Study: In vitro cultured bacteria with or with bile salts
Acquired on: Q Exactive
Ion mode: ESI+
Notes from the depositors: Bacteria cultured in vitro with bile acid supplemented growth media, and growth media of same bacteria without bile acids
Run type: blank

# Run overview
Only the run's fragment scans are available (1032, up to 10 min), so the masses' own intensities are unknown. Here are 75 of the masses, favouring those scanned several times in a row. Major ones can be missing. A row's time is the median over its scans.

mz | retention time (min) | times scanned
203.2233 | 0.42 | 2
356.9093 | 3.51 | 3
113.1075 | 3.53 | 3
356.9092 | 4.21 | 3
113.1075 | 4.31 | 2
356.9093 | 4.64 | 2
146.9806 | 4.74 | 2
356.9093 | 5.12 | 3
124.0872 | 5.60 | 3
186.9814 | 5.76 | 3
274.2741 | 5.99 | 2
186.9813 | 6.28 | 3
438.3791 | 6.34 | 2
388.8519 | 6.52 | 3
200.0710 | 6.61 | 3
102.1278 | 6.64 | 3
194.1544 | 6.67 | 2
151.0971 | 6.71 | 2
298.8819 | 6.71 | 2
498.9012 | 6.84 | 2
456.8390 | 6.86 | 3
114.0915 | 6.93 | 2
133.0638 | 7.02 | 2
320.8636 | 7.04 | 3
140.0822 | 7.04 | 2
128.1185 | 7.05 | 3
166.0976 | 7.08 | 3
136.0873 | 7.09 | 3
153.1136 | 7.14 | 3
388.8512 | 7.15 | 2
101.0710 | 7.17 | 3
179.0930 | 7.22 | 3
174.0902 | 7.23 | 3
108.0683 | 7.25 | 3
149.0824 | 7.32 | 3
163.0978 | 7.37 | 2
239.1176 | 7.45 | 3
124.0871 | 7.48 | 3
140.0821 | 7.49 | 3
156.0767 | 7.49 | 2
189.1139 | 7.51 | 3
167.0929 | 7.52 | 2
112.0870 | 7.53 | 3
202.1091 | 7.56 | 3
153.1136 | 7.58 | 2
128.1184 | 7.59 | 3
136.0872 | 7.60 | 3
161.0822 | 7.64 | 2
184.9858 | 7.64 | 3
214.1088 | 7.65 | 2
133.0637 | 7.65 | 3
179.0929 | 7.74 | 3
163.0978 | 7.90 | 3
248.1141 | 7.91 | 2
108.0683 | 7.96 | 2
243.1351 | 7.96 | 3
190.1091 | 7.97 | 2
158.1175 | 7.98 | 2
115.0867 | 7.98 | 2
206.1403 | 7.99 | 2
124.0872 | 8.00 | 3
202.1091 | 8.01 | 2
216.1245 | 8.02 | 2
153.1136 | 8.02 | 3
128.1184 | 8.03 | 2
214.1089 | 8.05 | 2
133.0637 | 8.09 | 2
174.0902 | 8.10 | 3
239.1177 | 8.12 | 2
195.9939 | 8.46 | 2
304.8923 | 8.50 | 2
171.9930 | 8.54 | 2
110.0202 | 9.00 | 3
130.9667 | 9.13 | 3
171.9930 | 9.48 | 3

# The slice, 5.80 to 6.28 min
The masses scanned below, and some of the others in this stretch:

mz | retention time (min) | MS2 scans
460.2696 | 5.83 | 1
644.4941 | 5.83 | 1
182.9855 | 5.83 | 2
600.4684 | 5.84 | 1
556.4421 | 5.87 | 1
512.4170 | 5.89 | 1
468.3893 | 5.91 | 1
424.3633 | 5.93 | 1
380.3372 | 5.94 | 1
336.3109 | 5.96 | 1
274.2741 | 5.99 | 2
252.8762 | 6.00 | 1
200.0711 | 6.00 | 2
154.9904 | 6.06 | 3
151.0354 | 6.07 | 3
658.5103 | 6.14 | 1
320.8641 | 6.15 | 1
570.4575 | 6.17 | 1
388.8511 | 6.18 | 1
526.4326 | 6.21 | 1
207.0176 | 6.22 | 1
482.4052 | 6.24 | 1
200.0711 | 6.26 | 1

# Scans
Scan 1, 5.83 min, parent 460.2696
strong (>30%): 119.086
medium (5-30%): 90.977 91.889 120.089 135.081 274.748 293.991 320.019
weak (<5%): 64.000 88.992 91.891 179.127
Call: Best ion formula, uncertain: C26H38NO6+. A better scan would help confirm this.
Peaks:
119.086: C9H11+
135.081: C9H11O+

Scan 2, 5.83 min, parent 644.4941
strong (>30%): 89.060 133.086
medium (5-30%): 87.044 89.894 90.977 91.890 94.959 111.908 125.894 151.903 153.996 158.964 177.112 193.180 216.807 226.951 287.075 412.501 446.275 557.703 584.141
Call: Likely formula C32H66O11 ([M+NH4]+, ion C32H70NO11+). Class: Organooxygen compounds. A better scan would help confirm this.
Candidates for C32H66O11 [M+NH4]+, with the chance of each:
0.30 CCCCCCCCCCCCOCCOCCOCCOCCOCCOCCOCCOCCOCCOCCO
0.05 CC(C)CC(C)CC(CC(C)C)OCCOCCOCCOCCOCCOCCOCCOCCOCCOCCO
0.03 CCCCCCCCCCC(C)OCCOCCOCCOCCOCCOCCOCCOCCOCCOCCO (in silico)
0.62 not listed
Peaks:
87.044: C4H7O2+
89.060: C4H9O2+
133.086: C6H13O3+
177.112: C8H17O4+

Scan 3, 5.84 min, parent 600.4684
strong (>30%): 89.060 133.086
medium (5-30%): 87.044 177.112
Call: Likely Polidocanol, CCCCCCCCCCCCOCCOCCOCCOCCOCCOCCOCCOCCOCCO or a close isomer (C30H62O10, [M+NH4]+). Class: Organooxygen compounds.
Peaks:
87.044: C4H7O2+
89.060: C4H9O2+
133.086: C6H13O3+
177.112: C8H17O4+

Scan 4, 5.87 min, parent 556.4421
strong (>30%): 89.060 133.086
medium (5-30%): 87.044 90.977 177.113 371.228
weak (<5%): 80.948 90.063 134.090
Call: Likely Octaethylene glycol monododecyl ether, CCCCCCCCCCCCOCCOCCOCCOCCOCCOCCOCCOCCO or a close isomer (C28H58O9, [M+NH4]+). Class: Organooxygen compounds.
Peaks:
87.044: C4H7O2+
89.060: C4H9O2+
133.086: C6H13O3+
177.113: C8H17O4+
371.228: C16H35O9+

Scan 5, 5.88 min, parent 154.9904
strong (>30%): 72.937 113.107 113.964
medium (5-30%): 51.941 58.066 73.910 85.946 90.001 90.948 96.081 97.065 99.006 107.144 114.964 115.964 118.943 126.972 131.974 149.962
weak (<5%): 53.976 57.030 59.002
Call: Reads as inorganic or metal-containing ion.

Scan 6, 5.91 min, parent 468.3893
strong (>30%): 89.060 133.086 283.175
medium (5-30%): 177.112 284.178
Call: Likely formula C24H50O7 ([M+NH4]+, ion C24H54NO7+). Class: Organooxygen compounds.
Candidates for C24H50O7 [M+NH4]+, with the chance of each:
0.38 Hexaethylene glycol monododecyl ether, CCCCCCCCCCCCOCCOCCOCCOCCOCCOCCO
0.05 CCCCCCCCCCC(C)OCCOCCOCCOCCOCCOCCO (in silico)
0.57 not listed
Peaks:
283.175: C12H27O7+

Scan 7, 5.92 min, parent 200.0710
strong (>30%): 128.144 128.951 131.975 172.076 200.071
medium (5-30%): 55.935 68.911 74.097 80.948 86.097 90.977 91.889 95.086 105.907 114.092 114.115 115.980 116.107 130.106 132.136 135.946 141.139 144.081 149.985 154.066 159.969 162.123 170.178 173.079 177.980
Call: Neutral losses: CO to 172.076. Small ions: 154.066 C11H8N+, 144.081 C10H10N+.

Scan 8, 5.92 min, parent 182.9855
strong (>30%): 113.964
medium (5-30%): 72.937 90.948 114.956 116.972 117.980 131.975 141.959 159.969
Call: Reads as inorganic or metal-containing ion.

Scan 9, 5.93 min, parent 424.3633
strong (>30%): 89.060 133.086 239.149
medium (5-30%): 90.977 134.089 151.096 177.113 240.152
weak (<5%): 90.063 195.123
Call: Likely Laureth-5, CCCCCCCCCCCCOCCOCCOCCOCCOCCO or a close isomer (C22H46O6, [M+NH4]+). Class: Organooxygen compounds.
Candidates for C22H46O6 [M+NH4]+, with the chance of each:
0.49 Laureth-5, CCCCCCCCCCCCOCCOCCOCCOCCOCCO
0.17 CCCCCCCCCCC(C)OCCOCCOCCOCCOCCO
0.09 CCCCCCCCCC(CC)OCCOCCOCCOCCOCCO
0.04 CCCCCCCC(CCCC)OCCOCCOCCOCCOCCO
0.21 not listed
Peaks:
151.096: C6H15O4+
195.123: C8H19O5+
239.149: C10H23O6+

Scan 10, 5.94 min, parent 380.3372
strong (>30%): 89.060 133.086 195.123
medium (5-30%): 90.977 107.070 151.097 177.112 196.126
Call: [M+NH4]+ of C20H42O5; a weak lead is 3,6,9,12-Tetraoxatetracosan-1-ol, CCCCCCCCCCCCOCCOCCOCCOCCO or something close to it. Class: Organooxygen compounds.
Peaks:
107.070: C4H11O3+
151.097: C6H15O4+
195.123: C8H19O5+

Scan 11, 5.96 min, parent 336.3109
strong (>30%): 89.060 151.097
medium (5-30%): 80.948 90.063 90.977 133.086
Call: Likely Triethylene Glycol Monododecyl Ether, CCCCCCCCCCCCOCCOCCOCCO or a close isomer (C18H38O4, [M+NH4]+). Class: Organooxygen compounds.
Peaks:
151.097: C6H15O4+

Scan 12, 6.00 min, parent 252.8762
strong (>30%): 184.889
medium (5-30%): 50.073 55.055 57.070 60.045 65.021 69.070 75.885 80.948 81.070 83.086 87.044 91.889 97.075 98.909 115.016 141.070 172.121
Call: Unassigned.

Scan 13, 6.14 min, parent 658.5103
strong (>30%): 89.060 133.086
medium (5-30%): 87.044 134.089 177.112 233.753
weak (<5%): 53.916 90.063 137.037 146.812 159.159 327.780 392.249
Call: Likely formula C33H68O11 ([M+NH4]+, ion C33H72NO11+). Class: Organooxygen compounds.
Candidates for C33H68O11 [M+NH4]+, with the chance of each:
0.23 C13-Alcohol-10-ethoxylate, CCCCCCCCCCCCCOCCOCCOCCOCCOCCOCCOCCOCCOCCOCCO
0.20 CCCCCCCCCCCC(C)OCCOCCOCCOCCOCCOCCOCCOCCOCCOCCO
0.05 CC(C)CCCCCCCCCCOCCOCCOCCOCCOCCOCCOCCOCCOCCOCCO
0.52 not listed
Peaks:
87.044: C4H7O2+
89.060: C4H9O2+
133.086: C6H13O3+
177.112: C8H17O4+

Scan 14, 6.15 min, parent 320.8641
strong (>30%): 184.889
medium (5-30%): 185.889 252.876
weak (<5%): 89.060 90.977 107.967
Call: Reads as inorganic or metal-containing ion.

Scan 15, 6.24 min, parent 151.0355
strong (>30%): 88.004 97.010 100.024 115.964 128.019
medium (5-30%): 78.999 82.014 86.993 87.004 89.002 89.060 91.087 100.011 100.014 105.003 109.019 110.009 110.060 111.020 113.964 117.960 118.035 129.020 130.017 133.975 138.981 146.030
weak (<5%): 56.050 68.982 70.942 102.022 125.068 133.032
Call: Not annotated.

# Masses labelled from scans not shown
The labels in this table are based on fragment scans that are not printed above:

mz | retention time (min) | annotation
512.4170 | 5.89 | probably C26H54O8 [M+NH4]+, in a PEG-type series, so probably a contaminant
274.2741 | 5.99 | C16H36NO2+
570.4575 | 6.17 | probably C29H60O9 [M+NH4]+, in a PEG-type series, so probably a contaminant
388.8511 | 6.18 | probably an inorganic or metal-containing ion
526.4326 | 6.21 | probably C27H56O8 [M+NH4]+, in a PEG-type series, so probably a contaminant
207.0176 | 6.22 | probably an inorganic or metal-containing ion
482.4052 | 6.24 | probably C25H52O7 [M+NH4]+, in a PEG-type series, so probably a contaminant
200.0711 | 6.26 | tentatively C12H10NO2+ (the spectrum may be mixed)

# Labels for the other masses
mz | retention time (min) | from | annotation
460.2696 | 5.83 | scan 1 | tentatively C26H38NO6+
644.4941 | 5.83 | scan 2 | probably C32H66O11 [M+NH4]+, in a PEG-type series, so probably a contaminant
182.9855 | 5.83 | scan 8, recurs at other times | probably an inorganic or metal-containing ion (perhaps background, or a peak's tail)
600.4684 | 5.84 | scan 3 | likely Polidocanol or an isomer, C30H62O10 [M+NH4]+, usually a lab contaminant
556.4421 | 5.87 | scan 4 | likely Octaethylene glycol monododecyl ether or an isomer, C28H58O9 [M+NH4]+, usually a lab contaminant
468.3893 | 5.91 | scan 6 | probably C24H50O7 [M+NH4]+, in a PEG-type series, so probably a contaminant
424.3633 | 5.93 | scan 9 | likely Laureth-5 or an isomer, C22H46O6 [M+NH4]+, usually a lab contaminant
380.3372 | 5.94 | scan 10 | tentatively 3,6,9,12-Tetraoxatetracosan-1-ol or an isomer, C20H42O5 [M+NH4]+, usually a lab contaminant
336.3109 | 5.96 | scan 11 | likely Triethylene Glycol Monododecyl Ether or an isomer, C18H38O4 [M+NH4]+, usually a lab contaminant
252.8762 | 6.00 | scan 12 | no label
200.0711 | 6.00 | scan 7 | no label
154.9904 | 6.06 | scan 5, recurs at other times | probably an inorganic or metal-containing ion (perhaps background, or a peak's tail)
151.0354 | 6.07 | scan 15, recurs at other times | no label (perhaps background, or a peak's tail)
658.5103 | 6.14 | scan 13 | probably C33H68O11 [M+NH4]+
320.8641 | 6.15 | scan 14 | probably an inorganic or metal-containing ion